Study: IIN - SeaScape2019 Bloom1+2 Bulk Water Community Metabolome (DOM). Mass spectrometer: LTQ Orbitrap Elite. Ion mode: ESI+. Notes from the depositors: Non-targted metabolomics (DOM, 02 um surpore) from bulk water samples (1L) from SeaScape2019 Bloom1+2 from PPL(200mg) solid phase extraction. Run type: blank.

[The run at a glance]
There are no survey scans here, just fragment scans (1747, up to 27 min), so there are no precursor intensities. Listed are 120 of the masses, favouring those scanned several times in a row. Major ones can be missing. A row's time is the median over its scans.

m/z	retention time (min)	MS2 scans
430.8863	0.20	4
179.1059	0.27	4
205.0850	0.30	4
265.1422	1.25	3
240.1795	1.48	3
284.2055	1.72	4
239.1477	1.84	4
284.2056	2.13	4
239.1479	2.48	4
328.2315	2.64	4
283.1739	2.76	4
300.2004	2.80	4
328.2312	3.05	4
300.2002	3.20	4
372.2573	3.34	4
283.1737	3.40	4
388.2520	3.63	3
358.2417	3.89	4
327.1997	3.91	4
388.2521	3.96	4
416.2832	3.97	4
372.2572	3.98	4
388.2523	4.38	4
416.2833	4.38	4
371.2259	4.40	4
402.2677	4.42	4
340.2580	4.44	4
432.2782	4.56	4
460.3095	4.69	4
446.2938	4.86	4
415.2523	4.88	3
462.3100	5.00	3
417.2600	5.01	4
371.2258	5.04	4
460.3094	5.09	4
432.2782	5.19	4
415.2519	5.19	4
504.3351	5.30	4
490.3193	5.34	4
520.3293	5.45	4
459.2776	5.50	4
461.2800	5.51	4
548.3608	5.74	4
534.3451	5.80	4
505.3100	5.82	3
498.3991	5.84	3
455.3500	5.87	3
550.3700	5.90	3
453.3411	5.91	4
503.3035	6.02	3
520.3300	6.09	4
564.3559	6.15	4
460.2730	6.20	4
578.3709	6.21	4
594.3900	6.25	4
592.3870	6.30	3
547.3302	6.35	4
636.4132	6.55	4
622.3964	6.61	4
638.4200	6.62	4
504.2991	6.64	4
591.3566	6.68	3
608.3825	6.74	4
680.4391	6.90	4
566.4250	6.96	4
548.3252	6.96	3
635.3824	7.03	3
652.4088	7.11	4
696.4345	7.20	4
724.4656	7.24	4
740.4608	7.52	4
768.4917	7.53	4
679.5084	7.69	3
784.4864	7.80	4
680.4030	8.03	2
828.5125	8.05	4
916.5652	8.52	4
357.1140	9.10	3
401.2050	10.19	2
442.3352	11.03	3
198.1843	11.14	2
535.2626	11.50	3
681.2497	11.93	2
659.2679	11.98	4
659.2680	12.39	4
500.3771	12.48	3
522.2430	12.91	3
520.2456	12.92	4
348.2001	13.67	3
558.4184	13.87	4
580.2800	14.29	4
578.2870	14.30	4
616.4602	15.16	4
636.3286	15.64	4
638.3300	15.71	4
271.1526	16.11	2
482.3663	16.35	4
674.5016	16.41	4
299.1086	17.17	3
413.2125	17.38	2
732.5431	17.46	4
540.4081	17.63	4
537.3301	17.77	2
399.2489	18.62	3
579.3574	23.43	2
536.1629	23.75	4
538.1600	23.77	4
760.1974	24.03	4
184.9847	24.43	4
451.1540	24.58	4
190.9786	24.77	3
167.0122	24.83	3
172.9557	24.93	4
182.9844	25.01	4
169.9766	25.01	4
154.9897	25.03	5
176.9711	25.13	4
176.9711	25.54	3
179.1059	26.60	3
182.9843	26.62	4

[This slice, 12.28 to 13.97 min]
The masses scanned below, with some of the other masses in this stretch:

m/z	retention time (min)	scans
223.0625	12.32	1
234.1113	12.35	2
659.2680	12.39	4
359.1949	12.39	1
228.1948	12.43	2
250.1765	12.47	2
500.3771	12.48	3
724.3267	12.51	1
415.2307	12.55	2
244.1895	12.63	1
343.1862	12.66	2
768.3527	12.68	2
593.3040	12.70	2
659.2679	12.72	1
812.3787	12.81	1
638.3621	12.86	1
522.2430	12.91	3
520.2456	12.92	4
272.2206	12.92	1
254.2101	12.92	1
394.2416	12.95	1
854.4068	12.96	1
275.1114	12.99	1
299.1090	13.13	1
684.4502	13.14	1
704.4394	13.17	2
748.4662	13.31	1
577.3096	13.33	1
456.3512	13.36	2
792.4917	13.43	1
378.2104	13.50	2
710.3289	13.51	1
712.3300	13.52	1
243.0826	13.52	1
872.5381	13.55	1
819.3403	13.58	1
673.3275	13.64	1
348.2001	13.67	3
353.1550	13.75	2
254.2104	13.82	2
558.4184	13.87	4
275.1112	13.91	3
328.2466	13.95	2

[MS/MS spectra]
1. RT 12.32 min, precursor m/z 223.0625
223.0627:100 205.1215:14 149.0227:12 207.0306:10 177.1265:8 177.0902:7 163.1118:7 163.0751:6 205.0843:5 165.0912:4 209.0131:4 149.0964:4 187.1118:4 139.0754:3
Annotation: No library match. No confident formula.

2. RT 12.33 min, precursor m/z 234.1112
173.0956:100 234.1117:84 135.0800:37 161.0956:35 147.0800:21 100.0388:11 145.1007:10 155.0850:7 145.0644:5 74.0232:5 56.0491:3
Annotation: Level 3: related to the [M+H]+ ion of Metaxalone, Cc1cc(C)cc(OCC2CNC(=O)O2)c1, with +C (+12.0000 Da). So [M+H]+ of C13H15NO3. The scaffold is a hypothesis.
Fragment ions: 234.1117: precursor | 173.0956: C12H13O+ loss of CH3NO2 | 161.0956: C11H13O+ loss of C2H3NO2 | 155.0850: C12H11+ loss of CH5NO3 | 147.0800: C10H11O+ loss of C3H5NO2 | 145.1007: C11H13+ loss of C2H3NO3 | 145.0644: C10H9O+ loss of C3H7NO2 | 135.0800: C9H11O+ loss of C4H5NO2 | 100.0388: C4H6NO2+ | 74.0232: C2H4NO2+ | 56.0491: C3H6N+

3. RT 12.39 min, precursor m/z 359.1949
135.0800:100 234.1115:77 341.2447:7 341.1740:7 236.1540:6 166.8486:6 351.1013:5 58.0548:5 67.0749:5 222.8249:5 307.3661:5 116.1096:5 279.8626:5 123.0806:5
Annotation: Ion formula probably C20H27N2O4+.
Fragment ions: 234.1115: C13H16NO3+ | 135.0800: C9H11O+ | 123.0806: C8H11O+

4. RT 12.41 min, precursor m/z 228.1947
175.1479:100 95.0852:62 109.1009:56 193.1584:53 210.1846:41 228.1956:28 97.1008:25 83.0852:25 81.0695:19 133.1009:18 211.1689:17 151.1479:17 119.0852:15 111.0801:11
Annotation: The ion is C13H26NO2+. Likely class: Fatty Acyls.
Fragment ions: 228.1956: precursor | 211.1689: C13H23O2+ loss of NH3 | 210.1846: C13H24NO+ loss of H2O | 193.1584: C13H21O+ loss of H2O + NH3 | 175.1479: C13H19+ loss of 2 H2O + NH3 | 151.1479: C11H19+ loss of C2H7NO2 | 133.1009: C10H13+ | 119.0852: C9H11+ | 111.0801: C7H11O+ | 109.1009: C8H13+ | 97.1008: C7H13+ | 95.0852: C7H11+ | 83.0852: C6H11+ | 81.0695: C6H9+

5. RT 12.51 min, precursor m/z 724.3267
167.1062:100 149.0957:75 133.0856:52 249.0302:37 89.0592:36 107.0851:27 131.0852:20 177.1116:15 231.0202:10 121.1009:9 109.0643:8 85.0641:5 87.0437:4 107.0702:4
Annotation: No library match. Ranked ion formulas (unconfirmed): C32H55NO15P+ 0.27. By mass alone: 149.0957 C10H13O+, 133.0856 C6H13O3+, 131.0852 C10H11+, 121.1009 C9H13+, 109.0643 C7H9O+, 107.0851 C8H11+, 89.0592 C4H9O2+, 85.0641 C5H9O+. Possible markers: 133.0856 (polyethylene glycol unit), 89.0592 (polyethylene glycol unit).

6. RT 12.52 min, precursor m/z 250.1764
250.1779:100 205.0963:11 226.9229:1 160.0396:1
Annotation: The ion is C13H25NNaO2+. This ion alone may not settle the call.

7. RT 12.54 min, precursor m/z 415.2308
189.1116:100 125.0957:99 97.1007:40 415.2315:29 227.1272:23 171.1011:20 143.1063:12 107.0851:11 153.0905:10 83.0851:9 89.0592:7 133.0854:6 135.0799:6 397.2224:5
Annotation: The ion is C21H35O8+.
Fragment ions: 415.2315: precursor | 227.1272: C12H19O4+ | 189.1116: C9H17O4+ | 171.1011: C9H15O3+ | 153.0905: C9H13O2+ | 143.1063: C8H15O2+ | 135.0799: C9H11O+ | 133.0854: C6H13O3+ | 125.0957: C8H13O+ | 107.0851: C8H11+ | 97.1007: C7H13+ | 89.0592: C4H9O2+ | 83.0851: C6H11+

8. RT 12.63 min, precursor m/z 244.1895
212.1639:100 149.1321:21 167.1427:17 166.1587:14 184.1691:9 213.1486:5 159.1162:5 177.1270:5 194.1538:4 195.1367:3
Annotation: Ion C13H26NO3+, likely [M+H]+ of C13H25NO3; structure open. Likely class: Fatty Acyls.
Fragment ions: 213.1486: C12H21O3+ loss of CH5N | 212.1639: C12H22NO2+ loss of CH4O | 184.1691: C11H22NO+ loss of C2H4O2 | 177.1270: C12H17O+ | 167.1427: C11H19O+ loss of C2H7NO2 | 166.1587: C11H20N+ loss of C2H6O3 | 159.1162: C12H15+ | 149.1321: C11H17+

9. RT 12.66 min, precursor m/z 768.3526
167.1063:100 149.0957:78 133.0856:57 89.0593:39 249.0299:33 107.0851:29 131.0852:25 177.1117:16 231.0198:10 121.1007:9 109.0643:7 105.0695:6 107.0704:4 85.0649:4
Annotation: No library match. No confident formula. By mass alone: 167.1063 C10H15O2+, 149.0957 C10H13O+, 133.0856 C6H13O3+, 131.0852 C10H11+, 121.1007 C9H13+, 109.0643 C7H9O+, 107.0851 C8H11+, 105.0695 C8H9+, 89.0593 C4H9O2+. Possible markers: 133.0856 (polyethylene glycol unit), 89.0593 (polyethylene glycol unit).

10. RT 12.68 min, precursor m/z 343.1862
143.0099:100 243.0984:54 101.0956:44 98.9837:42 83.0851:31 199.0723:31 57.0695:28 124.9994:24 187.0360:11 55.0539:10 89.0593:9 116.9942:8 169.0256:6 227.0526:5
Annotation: [M+H]+ of C14H31O7P; best candidate, uncertain: bis(2-butoxyethyl) 2-hydroxyethyl phosphate, CCCCOCCOP(=O)(OCCO)OCCOCCCC. Likely class: Organic phosphoric acids and derivatives.
Ranked candidates for C14H31O7P [M+H]+: 0.62 bis(2-butoxyethyl) 2-hydroxyethyl phosphate, CCCCOCCOP(=O)(OCCO)OCCOCCCC | 0.05 CCCCOCCOCCOP(=O)(O)OCCOCCCC (in silico) | 0.33 not listed
Fragment ions: 243.0984: C8H20O6P+ | 199.0723: C6H16O5P+ | 187.0360: C4H12O6P+ | 169.0256: C4H10O5P+ | 143.0099: C2H8O5P+ | 124.9994: C2H6O4P+ | 101.0956: C6H13O+ | 98.9837: H4O4P+ | 89.0593: C4H9O2+ | 83.0851: C6H11+ | 57.0695: C4H9+ | 55.0539: C4H7+

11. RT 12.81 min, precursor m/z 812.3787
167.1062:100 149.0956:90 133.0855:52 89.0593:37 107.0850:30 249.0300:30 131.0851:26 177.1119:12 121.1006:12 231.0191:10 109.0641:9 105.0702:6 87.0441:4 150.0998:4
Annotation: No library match. No confident formula. By mass alone: 149.0956 C10H13O+, 133.0855 C6H13O3+, 131.0851 C10H11+, 121.1006 C9H13+, 109.0641 C7H9O+, 107.0850 C8H11+, 89.0593 C4H9O2+. Possible markers: 133.0855 (polyethylene glycol unit), 89.0593 (polyethylene glycol unit).

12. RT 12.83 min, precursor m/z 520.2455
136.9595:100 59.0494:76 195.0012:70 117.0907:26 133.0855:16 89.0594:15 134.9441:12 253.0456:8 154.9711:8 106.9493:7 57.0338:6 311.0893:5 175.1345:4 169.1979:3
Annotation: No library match. No confident formula. By mass alone: 133.0855 C6H13O3+, 117.0907 C6H13O2+, 89.0594 C4H9O2+, 59.0494 C3H7O+, 57.0338 C3H5O+. Possible markers: 133.0855 (polyethylene glycol unit).

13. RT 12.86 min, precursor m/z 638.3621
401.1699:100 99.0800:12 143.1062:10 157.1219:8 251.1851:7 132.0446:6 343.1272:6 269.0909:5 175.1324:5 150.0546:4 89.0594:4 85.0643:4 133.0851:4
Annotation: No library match. No confident formula. By mass alone: 157.1219 C9H17O2+, 143.1062 C8H15O2+, 99.0800 C6H11O+.

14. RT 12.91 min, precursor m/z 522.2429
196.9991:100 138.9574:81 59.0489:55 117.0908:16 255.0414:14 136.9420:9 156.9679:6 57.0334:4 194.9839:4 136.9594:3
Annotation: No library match. No confident formula. By mass alone: 117.0908 C6H13O2+, 59.0489 C3H7O+.

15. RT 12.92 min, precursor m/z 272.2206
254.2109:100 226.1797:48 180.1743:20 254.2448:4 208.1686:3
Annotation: The ion is C15H30NO3+.
Fragment ions: 254.2109: C15H28NO2+ loss of H2O | 226.1797: C13H24NO2+ loss of C2H6O | 180.1743: C12H22N+ loss of C3H8O3

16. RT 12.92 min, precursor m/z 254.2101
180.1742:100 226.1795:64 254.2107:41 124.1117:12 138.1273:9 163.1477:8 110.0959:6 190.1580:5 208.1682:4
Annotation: The ion is C15H28NO2+.
Fragment ions: 254.2107: precursor | 226.1795: C13H24NO2+ loss of C2H4 | 208.1682: C13H22NO+ loss of C2H6O | 190.1580: C13H20N+ | 180.1742: C12H22N+ loss of C3H6O2 | 163.1477: C12H19+ loss of C3H9NO2 | 138.1273: C9H16N+ | 124.1117: C8H14N+ | 110.0959: C7H12N+

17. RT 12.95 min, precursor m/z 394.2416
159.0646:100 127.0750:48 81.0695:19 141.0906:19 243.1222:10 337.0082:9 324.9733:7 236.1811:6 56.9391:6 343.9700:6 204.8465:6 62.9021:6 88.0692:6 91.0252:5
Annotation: Ion formula probably C18H36NO8+.
Fragment ions: 159.0646: C7H11O4+ | 141.0906: C8H13O2+ | 127.0750: C7H11O2+ | 81.0695: C6H9+

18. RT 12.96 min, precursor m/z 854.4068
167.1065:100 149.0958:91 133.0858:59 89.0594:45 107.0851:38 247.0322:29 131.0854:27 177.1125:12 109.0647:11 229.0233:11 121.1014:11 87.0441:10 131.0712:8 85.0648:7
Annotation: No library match. No confident formula. By mass alone: 167.1065 C10H15O2+, 149.0958 C10H13O+, 133.0858 C6H13O3+, 131.0854 C10H11+, 121.1014 C9H13+, 109.0647 C7H9O+, 107.0851 C8H11+, 89.0594 C4H9O2+, 87.0441 C4H7O2+, 85.0648 C5H9O+. Possible markers: 133.0858 (polyethylene glycol unit), 89.0594 (polyethylene glycol unit).

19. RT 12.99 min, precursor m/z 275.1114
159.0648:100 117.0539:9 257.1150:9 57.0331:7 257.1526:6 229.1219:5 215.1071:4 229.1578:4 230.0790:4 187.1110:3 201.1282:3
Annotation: Ion formula probably C12H19O7+.
Ranked candidates for C12H18O7 [M+H]+: 0.09 2,3-diacetyloxypropyl 4-oxopentanoate, CC(=O)CCC(=O)OCC(COC(C)=O)OC(C)=O | 0.08 CC(=O)CCC(=O)OC(COC(C)=O)COC(C)=O (in silico) | 0.83 not listed
Fragment ions: 159.0648: C7H11O4+ | 117.0539: C5H9O3+ | 57.0331: C3H5O+

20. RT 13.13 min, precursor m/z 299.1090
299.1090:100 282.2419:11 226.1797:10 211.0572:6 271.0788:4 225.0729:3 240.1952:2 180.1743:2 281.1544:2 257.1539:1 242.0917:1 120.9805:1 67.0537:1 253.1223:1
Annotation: Ion formula probably C12H20NaO7+.

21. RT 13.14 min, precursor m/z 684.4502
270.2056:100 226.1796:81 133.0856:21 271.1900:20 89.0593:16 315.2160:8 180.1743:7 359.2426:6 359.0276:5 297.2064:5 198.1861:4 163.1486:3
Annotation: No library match. No confident formula. By mass alone: 133.0856 C6H13O3+, 89.0593 C4H9O2+. Possible markers: 133.0856 (polyethylene glycol unit), 89.0593 (polyethylene glycol unit).

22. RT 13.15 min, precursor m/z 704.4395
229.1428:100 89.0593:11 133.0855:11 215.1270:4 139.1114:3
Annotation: Ion C32H66NO15+, likely [M+NH4]+ of C32H62O15; structure open.
Ranked candidates for C32H62O15 [M+NH4]+: 0.12 O=C(O)CCCCCCCCC(=O)OCCOCCOCCOCCOCCOCCOCCOCCOCCOCCOCCO (in silico) | 0.04 O=C(CCCCCCCCC(=O)OCCOCCOCCOCCOCCOCCO)OCCOCCOCCOCCOCCO (in silico) | 0.84 not listed
Fragment ions: 229.1428: C12H21O4+ | 133.0855: C6H13O3+ | 89.0593: C4H9O2+

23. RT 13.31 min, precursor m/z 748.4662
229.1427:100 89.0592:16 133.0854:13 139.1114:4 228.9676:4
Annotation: Ion C34H70NO16+, likely [M+NH4]+ of C34H66O16; structure open.
Ranked candidates for C34H66O16 [M+NH4]+: 0.09 COC(=O)CCCCCCCC(=O)OCCOCCOCCOCCOCCOCCOCCOCCOCCOCCOCCOCCO (in silico) | 0.03 O=C(O)CCCCCCCCC(=O)OCCOCCOCCOCCOCCOCCOCCOCCOCCOCCOCCOCCO (in silico) | 0.88 not listed
Fragment ions: 229.1427: C12H21O4+ | 139.1114: C9H15O+ | 133.0854: C6H13O3+ | 89.0592: C4H9O2+

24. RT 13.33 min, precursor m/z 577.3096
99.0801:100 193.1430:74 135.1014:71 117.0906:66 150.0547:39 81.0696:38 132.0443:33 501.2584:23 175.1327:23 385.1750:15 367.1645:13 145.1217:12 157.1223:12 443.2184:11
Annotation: Best formula C30H44N2O9 as [M+H]+; not identified further.
Fragment ions: 501.2584: C27H37N2O7+ loss of C3H8O2 | 385.1750: C21H25N2O5+ | 193.1430: C9H21O4+ | 175.1327: C9H19O3+ | 157.1223: C9H17O2+ | 150.0547: C8H8NO2+ | 145.1217: C8H17O2+ | 135.1014: C6H15O3+ | 132.0443: C8H6NO+ | 117.0906: C6H13O2+ | 99.0801: C6H11O+ | 81.0696: C6H9+

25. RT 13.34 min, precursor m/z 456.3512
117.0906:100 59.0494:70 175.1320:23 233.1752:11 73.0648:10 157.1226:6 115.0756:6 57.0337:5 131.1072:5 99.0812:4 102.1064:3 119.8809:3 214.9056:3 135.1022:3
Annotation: Ion C22H50NO8+, likely [M+NH4]+ of C22H46O8; structure open. Likely class: Organooxygen compounds.
Fragment ions: 175.1320: C9H19O3+ | 157.1226: C9H17O2+ | 131.1072: C7H15O2+ | 117.0906: C6H13O2+ | 115.0756: C6H11O2+ | 73.0648: C4H9O+ | 59.0494: C3H7O+ | 57.0337: C3H5O+

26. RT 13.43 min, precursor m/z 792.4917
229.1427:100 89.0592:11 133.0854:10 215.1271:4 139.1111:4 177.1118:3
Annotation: Ion C36H74NO17+, likely [M+NH4]+ of C36H70O17; structure open.
Ranked candidates for C36H70O17 [M+NH4]+: 0.13 COC(=O)CCCCCCCC(=O)OCCOCCOCCOCCOCCOCCOCCOCCOCCOCCOCCOCCOCCO (in silico) | 0.03 O=C(O)CCCCCCCCC(=O)OCCOCCOCCOCCOCCOCCOCCOCCOCCOCCOCCOCCOCCO (in silico) | 0.84 not listed
Fragment ions: 229.1427: C12H21O4+ | 215.1271: C11H19O4+ | 133.0854: C6H13O3+ | 89.0592: C4H9O2+

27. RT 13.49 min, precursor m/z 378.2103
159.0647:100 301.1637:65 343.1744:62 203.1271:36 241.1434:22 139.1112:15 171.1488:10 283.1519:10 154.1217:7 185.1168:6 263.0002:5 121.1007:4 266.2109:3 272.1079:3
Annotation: Ion formula probably C17H32NO8+.
Fragment ions: 343.1744: C17H27O7+ loss of H2O + NH3 | 301.1637: C15H25O6+ loss of C2H7NO2 | 241.1434: C13H21O4+ | 203.1271: C10H19O4+ | 185.1168: C10H17O3+ | 159.0647: C7H11O4+ | 154.1217: C9H16NO+ | 139.1112: C9H15O+

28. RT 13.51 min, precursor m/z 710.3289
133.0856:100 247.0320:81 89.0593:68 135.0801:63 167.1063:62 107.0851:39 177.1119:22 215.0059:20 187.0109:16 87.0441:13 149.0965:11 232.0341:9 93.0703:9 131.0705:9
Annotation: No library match. No confident formula. By mass alone: 167.1063 C10H15O2+, 135.0801 C9H11O+, 133.0856 C6H13O3+, 107.0851 C8H11+, 89.0593 C4H9O2+, 87.0441 C4H7O2+. Possible markers: 133.0856 (polyethylene glycol unit), 89.0593 (polyethylene glycol unit).

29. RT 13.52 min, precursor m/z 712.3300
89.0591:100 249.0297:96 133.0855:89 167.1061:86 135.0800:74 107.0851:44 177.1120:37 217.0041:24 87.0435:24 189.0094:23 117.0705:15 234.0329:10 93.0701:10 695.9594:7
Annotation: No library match. No confident formula. By mass alone: 135.0800 C9H11O+, 133.0855 C6H13O3+, 107.0851 C8H11+, 93.0701 C7H9+, 89.0591 C4H9O2+, 87.0435 C4H7O2+. Possible markers: 133.0855 (polyethylene glycol unit), 89.0591 (polyethylene glycol unit).

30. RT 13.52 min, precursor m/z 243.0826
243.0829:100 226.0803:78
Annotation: Ion C15H15OS+, likely [M+H]+ of C15H14OS; structure open.
Ranked candidates for C15H14OS [M+H]+: 0.10 9,9-dimethylthioxanthene 10-oxide, CC1(C)c2ccccc2S(=O)c2ccccc21 | 0.07 2,7-dimethyl-9H-thioxanthene 10-oxide, Cc1ccc2c(c1)Cc1cc(C)ccc1S2=O | 0.04 2-ethyl-8-methyldibenzothiophene 5-oxide, CCc1ccc2c(c1)-c1cc(C)ccc1S2=O | 0.04 1,2-dimethyl-9H-thioxanthene 10-oxide, Cc1ccc2c(c1C)Cc1ccccc1S2=O | 0.75 not listed
Fragment ions: 243.0829: precursor | 226.0803: C15H14S+•

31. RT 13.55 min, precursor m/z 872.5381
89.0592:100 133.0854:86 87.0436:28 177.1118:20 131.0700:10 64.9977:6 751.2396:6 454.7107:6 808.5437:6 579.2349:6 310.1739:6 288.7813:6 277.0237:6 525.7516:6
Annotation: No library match. No confident formula. By mass alone: 133.0854 C6H13O3+, 131.0700 C6H11O3+, 89.0592 C4H9O2+, 87.0436 C4H7O2+. Possible markers: 133.0854 (polyethylene glycol unit), 89.0592 (polyethylene glycol unit).

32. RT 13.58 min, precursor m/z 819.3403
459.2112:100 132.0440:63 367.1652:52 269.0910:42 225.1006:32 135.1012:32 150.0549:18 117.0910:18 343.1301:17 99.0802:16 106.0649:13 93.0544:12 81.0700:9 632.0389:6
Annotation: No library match. No confident formula. By mass alone: 135.1012 C6H15O3+, 117.0910 C6H13O2+, 106.0649 C7H8N+, 99.0802 C6H11O+, 93.0544 C3H9O3+, 81.0700 C6H9+.

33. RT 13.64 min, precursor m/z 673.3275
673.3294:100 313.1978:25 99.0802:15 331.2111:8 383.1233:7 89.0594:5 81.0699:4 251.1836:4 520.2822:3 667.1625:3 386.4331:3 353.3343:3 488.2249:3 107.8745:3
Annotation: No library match. No confident formula. By mass alone: 99.0802 C6H11O+, 89.0594 C4H9O2+, 81.0699 C6H9+. Possible markers: 89.0594 (polyethylene glycol unit).

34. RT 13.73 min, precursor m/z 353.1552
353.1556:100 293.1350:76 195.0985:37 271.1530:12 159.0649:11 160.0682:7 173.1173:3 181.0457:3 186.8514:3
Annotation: Ion C16H26NaO7+, likely [M+Na]+ of C16H26O7; structure open. Likely class: Glycerolipids.
Fragment ions: 353.1556: precursor | 293.1350: C14H22NaO5+ loss of C2H4O2 | 271.1530: C14H23O5+ loss of C2H3NaO2 | 195.0985: C9H16NaO3+ | 173.1173: C9H17O3+ | 159.0649: C7H11O4+

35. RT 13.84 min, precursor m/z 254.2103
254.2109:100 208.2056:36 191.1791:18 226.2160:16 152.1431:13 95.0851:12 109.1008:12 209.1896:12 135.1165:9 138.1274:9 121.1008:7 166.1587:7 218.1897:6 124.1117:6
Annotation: The ion is C15H28NO2+.
Fragment ions: 254.2109: precursor | 226.2160: C14H28NO+ loss of CO | 218.1897: C15H24N+ loss of 2 H2O | 209.1896: C14H25O+ loss of CH3NO | 208.2056: C14H26N+ loss of CH2O2 | 191.1791: C14H23+ loss of CH5NO2 | 166.1587: C11H20N+ loss of C4H8O2 | 152.1431: C10H18N+ | 138.1274: C9H16N+ | 135.1165: C10H15+ | 124.1117: C8H14N+ | 121.1008: C9H13+ | 109.1008: C8H13+ | 95.0851: C7H11+

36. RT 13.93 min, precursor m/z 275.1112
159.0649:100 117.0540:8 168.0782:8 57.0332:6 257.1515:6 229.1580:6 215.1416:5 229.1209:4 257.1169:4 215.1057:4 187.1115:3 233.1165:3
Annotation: Ion formula probably C12H19O7+.
Ranked candidates for C12H18O7 [M+H]+: 0.09 2,3-diacetyloxypropyl 4-oxopentanoate, CC(=O)CCC(=O)OCC(COC(C)=O)OC(C)=O | 0.08 CC(=O)CCC(=O)OC(COC(C)=O)COC(C)=O (in silico) | 0.83 not listed
Fragment ions: 159.0649: C7H11O4+ | 117.0540: C5H9O3+ | 57.0332: C3H5O+

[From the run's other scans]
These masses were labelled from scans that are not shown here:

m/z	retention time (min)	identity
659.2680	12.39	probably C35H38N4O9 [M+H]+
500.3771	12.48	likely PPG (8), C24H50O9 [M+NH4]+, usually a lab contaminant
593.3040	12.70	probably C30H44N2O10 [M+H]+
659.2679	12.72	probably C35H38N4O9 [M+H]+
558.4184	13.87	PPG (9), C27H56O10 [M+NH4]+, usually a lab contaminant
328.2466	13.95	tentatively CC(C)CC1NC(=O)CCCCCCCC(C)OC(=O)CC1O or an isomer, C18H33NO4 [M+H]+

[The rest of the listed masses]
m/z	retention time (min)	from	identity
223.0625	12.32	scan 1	no label
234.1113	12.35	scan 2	probably C13H15NO3 [M+H]+
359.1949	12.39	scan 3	tentatively C20H27N2O4+
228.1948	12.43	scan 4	C13H26NO2+
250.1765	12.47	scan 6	probably C13H25NNaO2+
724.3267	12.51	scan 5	no label
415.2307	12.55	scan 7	C21H35O8+
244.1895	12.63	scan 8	probably C13H25NO3 [M+H]+
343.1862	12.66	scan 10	tentatively bis(2-butoxyethyl) 2-hydroxyethyl phosphate, C14H31O7P [M+H]+, usually a lab contaminant
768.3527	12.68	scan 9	no label
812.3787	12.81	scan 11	no label
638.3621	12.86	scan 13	no label
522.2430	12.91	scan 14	no label
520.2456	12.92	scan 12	no label
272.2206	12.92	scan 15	C15H30NO3+
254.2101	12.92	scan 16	C15H28NO2+
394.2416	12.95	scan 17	tentatively C18H36NO8+
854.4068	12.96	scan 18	no label
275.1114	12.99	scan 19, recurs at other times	tentatively C12H19O7+ (perhaps background, or a peak's tail)
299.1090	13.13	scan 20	tentatively C12H20NaO7+
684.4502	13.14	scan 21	no label
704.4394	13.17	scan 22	probably C32H62O15 [M+NH4]+
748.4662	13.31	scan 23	probably C34H66O16 [M+NH4]+
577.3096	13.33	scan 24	probably C30H44N2O9 [M+H]+
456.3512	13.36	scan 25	probably C22H46O8 [M+NH4]+
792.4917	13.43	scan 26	probably C36H70O17 [M+NH4]+
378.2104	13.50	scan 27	tentatively C17H32NO8+
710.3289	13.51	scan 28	no label
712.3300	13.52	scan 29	no label
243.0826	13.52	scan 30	probably C15H14OS [M+H]+
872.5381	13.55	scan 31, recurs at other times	no label (perhaps background, or a peak's tail)
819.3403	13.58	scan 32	no label
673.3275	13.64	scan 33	no label
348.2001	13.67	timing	probably [M+NH4]+ of the molecule that gives 353.1550 (C16H26O7)
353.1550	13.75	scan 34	probably C16H26O7 [M+Na]+
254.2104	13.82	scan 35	C15H28NO2+
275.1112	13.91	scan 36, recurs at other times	tentatively C12H19O7+ (perhaps background, or a peak's tail)

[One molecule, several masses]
- At 13.75 min, 2 masses probably come from one molecule, C16H26O7: 353.1550 [M+Na]+ and 348.2001 [M+NH4]+.